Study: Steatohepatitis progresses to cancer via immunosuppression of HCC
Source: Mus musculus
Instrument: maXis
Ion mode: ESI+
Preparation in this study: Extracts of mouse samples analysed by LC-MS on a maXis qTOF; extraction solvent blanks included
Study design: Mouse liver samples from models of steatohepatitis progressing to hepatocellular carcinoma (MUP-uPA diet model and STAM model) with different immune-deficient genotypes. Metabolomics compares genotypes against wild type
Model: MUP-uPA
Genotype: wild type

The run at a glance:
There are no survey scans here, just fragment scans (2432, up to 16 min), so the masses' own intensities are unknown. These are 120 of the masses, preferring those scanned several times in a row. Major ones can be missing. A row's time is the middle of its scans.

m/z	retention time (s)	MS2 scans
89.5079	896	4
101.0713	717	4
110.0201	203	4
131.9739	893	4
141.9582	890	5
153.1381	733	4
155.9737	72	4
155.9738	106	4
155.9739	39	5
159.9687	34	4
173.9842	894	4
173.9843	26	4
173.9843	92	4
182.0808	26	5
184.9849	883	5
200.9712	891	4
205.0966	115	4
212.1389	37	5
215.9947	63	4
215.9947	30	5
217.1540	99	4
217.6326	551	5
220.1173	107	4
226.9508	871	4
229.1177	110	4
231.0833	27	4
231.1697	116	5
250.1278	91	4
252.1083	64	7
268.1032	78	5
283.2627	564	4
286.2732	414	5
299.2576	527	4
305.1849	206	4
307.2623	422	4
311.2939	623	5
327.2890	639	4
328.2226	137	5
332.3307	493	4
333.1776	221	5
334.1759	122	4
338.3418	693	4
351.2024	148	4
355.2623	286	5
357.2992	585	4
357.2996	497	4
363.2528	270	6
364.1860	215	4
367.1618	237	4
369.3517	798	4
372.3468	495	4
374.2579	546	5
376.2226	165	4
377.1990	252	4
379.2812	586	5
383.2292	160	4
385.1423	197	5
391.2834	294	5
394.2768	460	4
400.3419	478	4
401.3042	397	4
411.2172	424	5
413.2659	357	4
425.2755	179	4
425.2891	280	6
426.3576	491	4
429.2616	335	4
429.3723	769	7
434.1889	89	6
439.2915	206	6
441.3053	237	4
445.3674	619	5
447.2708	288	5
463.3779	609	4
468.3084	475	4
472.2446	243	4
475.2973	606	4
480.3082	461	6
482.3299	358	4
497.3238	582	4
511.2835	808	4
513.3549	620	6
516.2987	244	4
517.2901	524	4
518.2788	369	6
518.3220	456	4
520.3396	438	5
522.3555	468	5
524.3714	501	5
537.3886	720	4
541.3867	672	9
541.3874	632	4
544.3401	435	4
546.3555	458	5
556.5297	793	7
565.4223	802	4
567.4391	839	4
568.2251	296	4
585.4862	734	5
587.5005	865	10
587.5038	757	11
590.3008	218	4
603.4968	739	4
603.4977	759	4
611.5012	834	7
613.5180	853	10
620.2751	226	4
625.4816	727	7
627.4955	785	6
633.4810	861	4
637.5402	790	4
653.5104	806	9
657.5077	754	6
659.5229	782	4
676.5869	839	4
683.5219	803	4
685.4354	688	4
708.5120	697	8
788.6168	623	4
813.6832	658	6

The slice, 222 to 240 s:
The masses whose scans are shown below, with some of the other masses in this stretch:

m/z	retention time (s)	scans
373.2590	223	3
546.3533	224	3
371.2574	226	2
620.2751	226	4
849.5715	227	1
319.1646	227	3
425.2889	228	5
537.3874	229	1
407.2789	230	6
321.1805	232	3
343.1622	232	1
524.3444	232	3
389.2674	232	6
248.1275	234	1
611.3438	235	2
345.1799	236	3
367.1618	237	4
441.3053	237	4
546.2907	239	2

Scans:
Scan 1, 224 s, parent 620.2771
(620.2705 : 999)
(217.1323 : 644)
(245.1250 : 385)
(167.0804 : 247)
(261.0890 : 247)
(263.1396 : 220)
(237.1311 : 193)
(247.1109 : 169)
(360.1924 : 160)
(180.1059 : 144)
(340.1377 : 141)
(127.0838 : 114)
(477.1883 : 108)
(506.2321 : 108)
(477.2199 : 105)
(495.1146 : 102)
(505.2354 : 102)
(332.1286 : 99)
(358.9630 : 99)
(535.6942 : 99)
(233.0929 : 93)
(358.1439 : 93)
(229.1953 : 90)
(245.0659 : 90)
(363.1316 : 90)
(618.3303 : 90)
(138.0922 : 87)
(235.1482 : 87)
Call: By mass alone: 138.0922 C8H12NO+. No confident formula. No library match.

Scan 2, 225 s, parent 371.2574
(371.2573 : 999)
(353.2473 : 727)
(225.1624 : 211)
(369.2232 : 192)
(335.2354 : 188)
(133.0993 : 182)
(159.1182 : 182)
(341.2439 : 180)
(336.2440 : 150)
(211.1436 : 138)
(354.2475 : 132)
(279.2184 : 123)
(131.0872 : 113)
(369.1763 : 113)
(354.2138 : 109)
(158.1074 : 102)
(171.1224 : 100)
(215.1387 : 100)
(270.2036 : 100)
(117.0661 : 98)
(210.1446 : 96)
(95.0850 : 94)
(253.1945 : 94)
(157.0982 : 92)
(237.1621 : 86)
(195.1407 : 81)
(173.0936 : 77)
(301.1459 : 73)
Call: Composition C24H35O3+; not identified further.

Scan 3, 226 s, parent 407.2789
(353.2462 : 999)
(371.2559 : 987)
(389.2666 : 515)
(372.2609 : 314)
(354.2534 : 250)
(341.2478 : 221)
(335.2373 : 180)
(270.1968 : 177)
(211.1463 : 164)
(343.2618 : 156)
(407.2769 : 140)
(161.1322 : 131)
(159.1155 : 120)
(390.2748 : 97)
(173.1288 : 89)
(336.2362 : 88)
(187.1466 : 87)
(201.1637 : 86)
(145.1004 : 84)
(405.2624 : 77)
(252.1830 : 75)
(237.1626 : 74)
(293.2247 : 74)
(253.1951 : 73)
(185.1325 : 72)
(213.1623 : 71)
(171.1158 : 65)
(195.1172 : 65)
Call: [M+H]+ of C24H38O5; a weak lead is 3-Dehydrocholic acid, CC(CCC(=O)O)C1CCC2C3C(O)CC4CC(=O)CCC4(C)C3CC(O)C12C or something close to it. Confidence 0.50.
Annotated peaks:
- 145.1004 = C11H13+
- 161.1322 = C12H17+
- 185.1325 = C14H17+
- 195.1172 = C15H15+
- 201.1637 = C15H21+
- 270.1968 = C19H26O+•
- 335.2373 = C24H31O+
- 341.2478 = C23H33O2+
- 343.2618 = C23H35O2+
- 353.2462 = C24H33O2+
- 389.2666 = C24H37O4+
- 407.2769 = precursor
Candidates for C24H38O5 [M+H]+, with the chance of each:
- 3-Dehydrocholic acid, CC(CCC(=O)O)C1CCC2C3C(O)CC4CC(=O)CCC4(C)C3CC(O)C12C: 0.23
- not listed: 0.77

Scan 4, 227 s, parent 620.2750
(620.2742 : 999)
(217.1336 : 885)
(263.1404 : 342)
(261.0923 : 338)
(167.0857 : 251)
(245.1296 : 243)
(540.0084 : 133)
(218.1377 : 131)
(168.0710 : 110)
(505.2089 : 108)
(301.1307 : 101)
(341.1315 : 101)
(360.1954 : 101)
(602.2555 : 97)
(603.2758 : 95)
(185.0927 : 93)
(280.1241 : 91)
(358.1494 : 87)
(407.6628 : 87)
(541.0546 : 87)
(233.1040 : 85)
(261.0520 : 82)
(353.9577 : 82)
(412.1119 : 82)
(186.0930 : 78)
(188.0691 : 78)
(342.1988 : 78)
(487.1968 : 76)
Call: C29H42N5O8S+; most likely C29H41N5O8S as [M+H]+. No structure assigned. This scan alone may not settle the call. Confidence 0.90.
Annotated peaks:
- 168.0710 = C8H12N2S+•
- 185.0927 = C8H13N2O3+
- 217.1336 = C13H17N2O+
- 233.1040 = C11H13N4O2+
- 245.1296 = C14H17N2O2+
- 261.0520 = C12H9N2O5+
- 261.0923 = C18H13O2+
- 263.1404 = C14H19N2O3+
- 487.1968 = C27H27N4O5+
- 505.2089 = C27H29N4O6+
- 620.2742 = precursor
Candidates for C29H41N5O8S [M+H]+, with the chance of each:
- CSCCC(NC(=O)C(N)CCC(=O)O)C(=O)N1CCCC1C(=O)NC(Cc1ccccc1)C(=O)N1CCCC1C(=O)O (in silico): 0.19
- not listed: 0.81

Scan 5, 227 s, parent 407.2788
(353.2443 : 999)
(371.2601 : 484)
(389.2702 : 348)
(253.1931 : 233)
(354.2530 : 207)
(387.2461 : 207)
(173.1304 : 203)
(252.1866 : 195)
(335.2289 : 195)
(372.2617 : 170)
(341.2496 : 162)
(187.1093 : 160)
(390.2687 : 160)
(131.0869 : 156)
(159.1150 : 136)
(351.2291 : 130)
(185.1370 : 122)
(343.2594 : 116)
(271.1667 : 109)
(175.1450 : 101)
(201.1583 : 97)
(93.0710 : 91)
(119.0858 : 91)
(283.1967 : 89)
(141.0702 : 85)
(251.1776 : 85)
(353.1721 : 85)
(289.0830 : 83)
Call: Composition C24H39O5+; not identified further.

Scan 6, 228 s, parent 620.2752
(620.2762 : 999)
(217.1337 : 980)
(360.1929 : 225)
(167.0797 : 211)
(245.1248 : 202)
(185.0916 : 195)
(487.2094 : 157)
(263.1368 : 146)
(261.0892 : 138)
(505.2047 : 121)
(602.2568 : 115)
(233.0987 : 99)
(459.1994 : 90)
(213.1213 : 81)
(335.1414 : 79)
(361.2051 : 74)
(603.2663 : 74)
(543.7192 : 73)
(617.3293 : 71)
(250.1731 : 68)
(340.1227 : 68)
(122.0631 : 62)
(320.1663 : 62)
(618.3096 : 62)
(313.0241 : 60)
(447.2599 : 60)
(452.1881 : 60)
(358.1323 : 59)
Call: C29H42N5O8S+; most likely C29H41N5O8S as [M+H]+. No structure assigned. This scan alone may not settle the call. Confidence 0.86.
Annotated peaks:
- 122.0631 = C4H12NOS+
- 185.0916 = C8H13N2O3+
- 217.1337 = C13H17N2O+
- 233.0987 = C14H17OS+
- 245.1248 = C9H17N4O4+
- 452.1881 = C26H30NO4S+
- 505.2047 = C28H31N3O4S+•
- 620.2762 = precursor
Candidates for C29H41N5O8S [M+H]+, with the chance of each:
- CSCCC(NC(=O)C(N)CCC(=O)O)C(=O)N1CCCC1C(=O)NC(Cc1ccccc1)C(=O)N1CCCC1C(=O)O (in silico): 0.19
- not listed: 0.81

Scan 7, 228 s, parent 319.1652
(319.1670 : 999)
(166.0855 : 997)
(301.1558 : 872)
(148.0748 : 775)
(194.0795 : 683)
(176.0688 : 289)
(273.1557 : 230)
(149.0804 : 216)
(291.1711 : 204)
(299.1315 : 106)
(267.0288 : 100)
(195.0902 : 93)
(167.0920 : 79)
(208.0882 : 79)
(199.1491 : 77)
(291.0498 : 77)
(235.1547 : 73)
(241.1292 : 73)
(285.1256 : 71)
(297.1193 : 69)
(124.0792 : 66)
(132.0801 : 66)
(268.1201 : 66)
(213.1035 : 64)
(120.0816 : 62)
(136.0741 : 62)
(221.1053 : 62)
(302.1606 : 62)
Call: C17H23N2O4+; most likely C17H22N2O4 as [M+H]+. No structure assigned. This scan alone may not settle the call. Confidence 0.76.
Annotated peaks:
- 120.0816 = C8H10N+
- 132.0801 = C9H10N+
- 148.0748 = C9H10NO+
- 166.0855 = C9H12NO2+
- 199.1491 = C15H19+
- 213.1035 = C13H13N2O+
- 291.1711 = C16H23N2O3+
- 301.1558 = C17H21N2O3+
- 319.1670 = precursor
Candidates for C17H22N2O4 [M+H]+, with the chance of each:
- CCc1c(Cc2[nH]c(C(=O)O)c(C)c2CC)[nH]c(C(=O)O)c1C: 0.15
- not listed: 0.85

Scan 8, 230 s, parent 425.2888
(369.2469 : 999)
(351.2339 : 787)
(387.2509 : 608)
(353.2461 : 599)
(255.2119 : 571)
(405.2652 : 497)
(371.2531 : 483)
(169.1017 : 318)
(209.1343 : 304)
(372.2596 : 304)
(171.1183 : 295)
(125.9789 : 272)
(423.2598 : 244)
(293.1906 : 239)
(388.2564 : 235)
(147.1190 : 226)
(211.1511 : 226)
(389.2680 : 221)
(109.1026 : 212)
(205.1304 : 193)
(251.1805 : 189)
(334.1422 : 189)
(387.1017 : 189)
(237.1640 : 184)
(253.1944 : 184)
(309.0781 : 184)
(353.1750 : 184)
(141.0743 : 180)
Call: Best ion formula, uncertain: C24H41O6+. Some main peaks are unassigned, so the spectrum may be mixed.

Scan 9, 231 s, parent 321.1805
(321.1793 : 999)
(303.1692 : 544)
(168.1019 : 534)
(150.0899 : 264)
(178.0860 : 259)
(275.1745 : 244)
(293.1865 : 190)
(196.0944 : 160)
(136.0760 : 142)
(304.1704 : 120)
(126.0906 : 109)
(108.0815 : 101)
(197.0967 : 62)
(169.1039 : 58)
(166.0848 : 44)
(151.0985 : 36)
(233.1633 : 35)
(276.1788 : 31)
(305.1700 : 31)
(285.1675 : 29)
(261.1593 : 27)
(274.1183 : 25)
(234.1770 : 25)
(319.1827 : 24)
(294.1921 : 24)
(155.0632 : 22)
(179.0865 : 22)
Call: C17H25N2O4+; most likely C17H24N2O4 as [M+H]+. No structure assigned. Confidence 0.89.
Annotated peaks:
- 108.0815 = C7H10N+
- 126.0906 = C7H12NO+
- 136.0760 = C8H10NO+
- 168.1019 = C9H14NO2+
- 178.0860 = C10H12NO2+
- 261.1593 = C15H21N2O2+
- 275.1745 = C16H23N2O2+
- 293.1865 = C16H25N2O3+
- 303.1692 = C17H23N2O3+
- 321.1793 = precursor

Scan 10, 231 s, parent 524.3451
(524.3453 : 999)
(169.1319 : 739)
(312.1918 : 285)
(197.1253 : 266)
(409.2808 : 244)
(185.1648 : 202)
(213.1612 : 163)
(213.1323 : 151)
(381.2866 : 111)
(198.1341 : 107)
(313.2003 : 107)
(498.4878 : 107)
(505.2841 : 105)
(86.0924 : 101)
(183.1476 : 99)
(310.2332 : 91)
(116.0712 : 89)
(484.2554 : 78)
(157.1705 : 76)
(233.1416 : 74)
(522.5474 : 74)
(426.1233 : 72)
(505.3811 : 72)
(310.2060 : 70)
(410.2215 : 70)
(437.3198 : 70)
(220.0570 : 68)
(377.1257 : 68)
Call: Best ion formula, uncertain: C26H46N5O6+. This scan alone may not settle the call. Confidence 0.74.
Annotated peaks:
- 116.0712 = C5H10NO2+
- 157.1705 = C9H21N2+
- 185.1648 = C10H21N2O+
- 197.1253 = C5H17N4O4+
- 198.1341 = C8H16N5O+
- 220.0570 = C6H10N3O6+
- 233.1416 = C14H19NO2+•
- 310.2332 = C13H32N3O5+
- 312.1918 = C15H26N3O4+
- 313.2003 = C17H29O5+
- 381.2866 = C20H37N4O3+
- 409.2808 = C21H37N4O4+
- 524.3453 = precursor
Candidates for C26H45N5O6 [M+H]+, with the chance of each:
- CC(C)CC(NC(=O)C(N)C(C)C)C(=O)N1CCCC1C(=O)NC(C(=O)N1CCCC1C(=O)O)C(C)C: 0.13
- not listed: 0.87

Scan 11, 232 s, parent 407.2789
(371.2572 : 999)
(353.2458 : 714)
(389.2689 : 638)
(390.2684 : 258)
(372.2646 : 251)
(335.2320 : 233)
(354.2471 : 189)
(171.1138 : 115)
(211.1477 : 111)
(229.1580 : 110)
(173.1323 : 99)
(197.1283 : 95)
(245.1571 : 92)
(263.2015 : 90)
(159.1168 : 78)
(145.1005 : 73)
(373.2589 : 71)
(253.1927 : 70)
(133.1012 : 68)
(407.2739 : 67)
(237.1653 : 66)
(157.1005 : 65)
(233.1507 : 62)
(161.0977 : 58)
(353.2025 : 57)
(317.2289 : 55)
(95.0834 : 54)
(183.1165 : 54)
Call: [M+H]+ of C24H38O5; a weak lead is 3-Dehydrocholic acid, CC(CCC(=O)O)C1CCC2C3C(O)CC4CC(=O)CCC4(C)C3CC(O)C12C or something close to it. Confidence 0.51.
Annotated peaks:
- 133.1012 = C10H13+
- 145.1005 = C11H13+
- 157.1005 = C12H13+
- 159.1168 = C12H15+
- 173.1323 = C13H17+
- 183.1165 = C14H15+
- 211.1477 = C16H19+
- 229.1580 = C16H21O+
- 263.2015 = C17H27O2+
- 353.2458 = C24H33O2+
- 371.2572 = C24H35O3+
- 372.2646 = C24H36O3+•
- 389.2689 = C24H37O4+
Candidates for C24H38O5 [M+H]+, with the chance of each:
- 3-Dehydrocholic acid, CC(CCC(=O)O)C1CCC2C3C(O)CC4CC(=O)CCC4(C)C3CC(O)C12C: 0.24
- not listed: 0.76

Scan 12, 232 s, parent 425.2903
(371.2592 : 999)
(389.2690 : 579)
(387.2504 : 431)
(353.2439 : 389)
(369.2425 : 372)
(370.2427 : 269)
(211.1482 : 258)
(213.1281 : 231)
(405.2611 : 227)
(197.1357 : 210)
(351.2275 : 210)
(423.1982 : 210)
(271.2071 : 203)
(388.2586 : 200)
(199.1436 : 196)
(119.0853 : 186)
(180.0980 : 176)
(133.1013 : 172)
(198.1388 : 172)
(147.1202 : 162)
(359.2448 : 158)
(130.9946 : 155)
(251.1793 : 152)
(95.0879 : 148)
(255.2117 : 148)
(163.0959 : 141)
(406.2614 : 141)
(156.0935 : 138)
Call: Best ion formula, uncertain: C24H41O6+.

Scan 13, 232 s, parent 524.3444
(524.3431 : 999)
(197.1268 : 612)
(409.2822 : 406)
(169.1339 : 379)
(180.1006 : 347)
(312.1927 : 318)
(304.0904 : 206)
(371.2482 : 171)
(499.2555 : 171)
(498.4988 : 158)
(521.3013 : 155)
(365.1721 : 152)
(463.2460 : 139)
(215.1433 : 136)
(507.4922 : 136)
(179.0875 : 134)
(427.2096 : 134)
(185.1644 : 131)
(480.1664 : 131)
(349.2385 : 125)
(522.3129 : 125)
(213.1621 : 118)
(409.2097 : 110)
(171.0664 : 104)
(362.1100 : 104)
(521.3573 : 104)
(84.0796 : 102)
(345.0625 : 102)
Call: Best ion formula, uncertain: C26H46N5O6+. This scan alone may not settle the call.

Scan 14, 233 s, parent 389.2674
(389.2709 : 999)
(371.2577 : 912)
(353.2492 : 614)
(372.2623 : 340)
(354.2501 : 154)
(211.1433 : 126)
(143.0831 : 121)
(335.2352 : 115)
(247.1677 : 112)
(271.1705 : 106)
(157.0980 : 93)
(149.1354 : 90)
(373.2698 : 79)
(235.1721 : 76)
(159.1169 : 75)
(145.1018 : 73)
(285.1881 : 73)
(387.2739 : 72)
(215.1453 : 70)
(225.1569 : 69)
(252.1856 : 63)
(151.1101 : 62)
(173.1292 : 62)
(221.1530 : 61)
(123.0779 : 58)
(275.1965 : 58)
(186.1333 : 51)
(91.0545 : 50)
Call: Composition C24H37O4+; not identified further. This scan alone may not settle the call. Confidence 0.98.
Annotated peaks:
- 91.0545 = C7H7+
- 145.1018 = C11H13+
- 159.1169 = C12H15+
- 221.1530 = C14H21O2+
- 271.1705 = C18H23O2+
- 353.2492 = C24H33O2+
- 371.2577 = C24H35O3+
- 389.2709 = precursor
Candidates, with the chance of each:
- 3,12-Diketocholanic acid, CC(CCC(=O)O)C1CCC2C3CCC4CC(=O)CCC4(C)C3CC(=O)C12C as [M+H]+: 0.22
- 7-Ketodeoxycholic acid, CC(CCC(=O)O)C1CCC2C3C(=O)CC4CC(O)CCC4(C)C3CC(O)C12C as [M+H-H2O]+: 0.06
- 1beta-Hydroxycholic acid, CC(CCC(=O)O)C1CCC2C3C(O)CC4CC(O)CC(O)C4(C)C3CC(O)C12C as [M+H-2H2O]+: 0.04
- not listed: 0.68

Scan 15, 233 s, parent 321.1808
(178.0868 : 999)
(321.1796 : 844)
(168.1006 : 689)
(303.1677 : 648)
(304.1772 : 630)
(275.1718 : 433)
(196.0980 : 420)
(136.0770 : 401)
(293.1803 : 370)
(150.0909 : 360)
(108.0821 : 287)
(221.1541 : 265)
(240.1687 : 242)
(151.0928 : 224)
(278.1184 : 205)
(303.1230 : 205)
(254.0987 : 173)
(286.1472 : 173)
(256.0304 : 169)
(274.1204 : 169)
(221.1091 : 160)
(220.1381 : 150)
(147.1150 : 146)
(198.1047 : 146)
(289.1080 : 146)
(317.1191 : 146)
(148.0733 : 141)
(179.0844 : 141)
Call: C17H25N2O4+; most likely C17H24N2O4 as [M+H]+. No structure assigned.

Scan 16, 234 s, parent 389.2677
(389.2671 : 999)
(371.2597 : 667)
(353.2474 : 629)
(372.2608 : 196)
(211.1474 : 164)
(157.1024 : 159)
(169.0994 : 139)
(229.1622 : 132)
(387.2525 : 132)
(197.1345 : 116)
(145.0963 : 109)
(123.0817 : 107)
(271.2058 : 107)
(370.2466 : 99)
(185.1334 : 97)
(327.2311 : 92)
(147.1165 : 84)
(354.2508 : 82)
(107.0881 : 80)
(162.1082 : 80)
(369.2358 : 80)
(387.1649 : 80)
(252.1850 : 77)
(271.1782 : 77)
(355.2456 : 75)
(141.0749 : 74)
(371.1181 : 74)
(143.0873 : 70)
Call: Composition C24H37O4+; not identified further.

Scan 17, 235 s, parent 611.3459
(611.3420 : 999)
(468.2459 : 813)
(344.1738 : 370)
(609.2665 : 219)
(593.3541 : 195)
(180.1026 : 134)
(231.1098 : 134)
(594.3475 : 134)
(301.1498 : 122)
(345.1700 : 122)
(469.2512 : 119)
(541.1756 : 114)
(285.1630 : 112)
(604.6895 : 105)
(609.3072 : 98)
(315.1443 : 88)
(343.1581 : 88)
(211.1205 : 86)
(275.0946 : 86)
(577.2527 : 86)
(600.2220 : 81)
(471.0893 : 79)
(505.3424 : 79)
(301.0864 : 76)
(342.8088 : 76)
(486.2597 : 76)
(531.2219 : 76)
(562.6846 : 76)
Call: Composition C33H47N4O7+; not identified further. This scan alone may not settle the call.

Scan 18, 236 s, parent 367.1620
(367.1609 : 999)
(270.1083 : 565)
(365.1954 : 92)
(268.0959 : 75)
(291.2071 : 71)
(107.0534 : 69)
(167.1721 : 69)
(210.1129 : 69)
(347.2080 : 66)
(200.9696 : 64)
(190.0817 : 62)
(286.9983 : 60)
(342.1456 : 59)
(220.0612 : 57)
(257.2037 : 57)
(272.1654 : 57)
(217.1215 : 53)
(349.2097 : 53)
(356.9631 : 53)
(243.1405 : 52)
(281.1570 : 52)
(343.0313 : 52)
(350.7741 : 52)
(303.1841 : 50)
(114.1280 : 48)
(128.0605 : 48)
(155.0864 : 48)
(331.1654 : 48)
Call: Best ion formula, uncertain: C19H24N2NaO4+. This scan alone may not settle the call.

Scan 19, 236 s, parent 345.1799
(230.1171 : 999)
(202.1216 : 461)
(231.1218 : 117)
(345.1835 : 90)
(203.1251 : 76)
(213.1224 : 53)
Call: C19H25N2O4+; most likely C19H24N2O4 as [M+H]+. No structure assigned. This scan alone may not settle the call. Confidence 0.89.
Annotated peaks:
- 213.1224 = C10H17N2O3+
- 230.1171 = C14H16NO2+
- 345.1835 = precursor

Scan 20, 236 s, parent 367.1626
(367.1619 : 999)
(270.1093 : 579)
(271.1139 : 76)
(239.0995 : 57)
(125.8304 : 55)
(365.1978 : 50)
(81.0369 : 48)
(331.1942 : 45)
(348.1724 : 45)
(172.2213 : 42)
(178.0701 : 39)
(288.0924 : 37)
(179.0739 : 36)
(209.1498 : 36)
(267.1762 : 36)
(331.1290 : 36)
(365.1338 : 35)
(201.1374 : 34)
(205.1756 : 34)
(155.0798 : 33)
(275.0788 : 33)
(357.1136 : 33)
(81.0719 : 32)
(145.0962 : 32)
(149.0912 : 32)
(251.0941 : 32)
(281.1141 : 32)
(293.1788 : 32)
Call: Appears at about the same time as scan 19, and the two masses fit one molecule, C19H24N2O4, as [M+H]+ there and [M+Na]+ here. So this ion is probably C19H24N2NaO4+.
Annotated peaks:
- 145.0962 = C6H13N2O2+
- 149.0912 = C5H13N2O3+
- 155.0798 = C5H12N2NaO2+
- 201.1374 = C11H18N2Na+
- 239.0995 = C9H16N2NaO4+
- 270.1093 = C14H17NNaO3+
- 281.1141 = C16H18NaO3+
- 367.1619 = precursor
Candidates for C19H24N2O4 [M+Na]+, with the chance of each:
- O=C(O)C1CCCN1C(=O)C1CCN(C(=O)Cc2ccccc2)CC1 (in silico): 0.08
- COc1cc2c(cc1OC)C(C)N(CC(=O)NCc1ccco1)CC2: 0.03
- not listed: 0.89

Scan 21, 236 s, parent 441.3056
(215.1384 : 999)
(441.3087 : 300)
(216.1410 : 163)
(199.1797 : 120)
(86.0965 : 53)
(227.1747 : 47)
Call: Best ion formula, uncertain: C22H41N4O5+. Confidence 0.59.
Annotated peaks:
- 86.0965 = C5H12N+
- 199.1797 = C11H23N2O+
- 215.1384 = C10H19N2O3+
- 227.1747 = C12H23N2O2+
- 441.3087 = precursor

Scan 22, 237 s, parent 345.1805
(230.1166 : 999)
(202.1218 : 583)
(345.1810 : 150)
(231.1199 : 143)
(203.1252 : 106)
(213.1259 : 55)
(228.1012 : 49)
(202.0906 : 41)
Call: C19H25N2O4+; most likely C19H24N2O4 as [M+H]+. No structure assigned. Confidence 0.72.
Annotated peaks:
- 202.1218 = C13H16NO+
- 228.1012 = C14H14NO2+
- 230.1166 = C14H16NO2+
- 345.1810 = precursor
Candidates for C19H24N2O4 [M+H]+, with the chance of each:
- CC(C)C(NC(=O)C=Cc1ccccc1)C(=O)N1CCCC1C(=O)O: 0.16
- O=C(O)C1CCCN1C(=O)C1CCCN1C(=O)CCc1ccccc1 (in silico): 0.07
- not listed: 0.77

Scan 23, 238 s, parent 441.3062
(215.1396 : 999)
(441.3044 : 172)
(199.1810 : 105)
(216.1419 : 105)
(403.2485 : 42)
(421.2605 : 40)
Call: Best ion formula, uncertain: C22H41N4O5+. This scan alone may not settle the call. Confidence 0.77.
Annotated peaks:
- 199.1810 = C11H23N2O+
- 215.1396 = C10H19N2O3+
- 441.3044 = precursor

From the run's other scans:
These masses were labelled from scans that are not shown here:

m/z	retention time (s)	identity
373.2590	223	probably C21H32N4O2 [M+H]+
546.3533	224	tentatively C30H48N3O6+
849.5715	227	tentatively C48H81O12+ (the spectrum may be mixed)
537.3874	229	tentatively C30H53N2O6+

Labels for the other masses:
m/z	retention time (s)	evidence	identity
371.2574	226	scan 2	probably C24H35O3+
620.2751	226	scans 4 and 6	probably C29H41N5O8S [M+H]+
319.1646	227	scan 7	probably C17H22N2O4 [M+H]+
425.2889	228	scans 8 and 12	tentatively C24H41O6+ (the spectrum may be mixed)
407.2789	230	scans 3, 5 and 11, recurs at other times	tentatively 3-Dehydrocholic acid or an isomer, C24H38O5 [M+H]+ (perhaps background, or a peak's tail)
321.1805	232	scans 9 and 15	probably C17H24N2O4 [M+H]+
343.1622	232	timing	probably [M+Na]+ of the molecule that gives 321.1805 (C17H24N2O4)
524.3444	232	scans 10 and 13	tentatively C26H46N5O6+
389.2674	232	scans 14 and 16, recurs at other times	probably C24H37O4+ (perhaps background, or a peak's tail)
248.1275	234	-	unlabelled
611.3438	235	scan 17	probably C33H47N4O7+
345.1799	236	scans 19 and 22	probably C19H24N2O4 [M+H]+
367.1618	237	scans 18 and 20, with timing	probably [M+Na]+ of the molecule that gives 345.1799 (C19H24N2O4)
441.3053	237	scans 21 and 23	tentatively C22H41N4O5+
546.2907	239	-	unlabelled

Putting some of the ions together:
- At 232 s, 2 masses probably come from one molecule, C17H24N2O4: 321.1805 [M+H]+ and 343.1622 [M+Na]+.
- At 236 s, 2 masses probably come from one molecule, C19H24N2O4: 345.1799 [M+H]+ and 367.1618 [M+Na]+.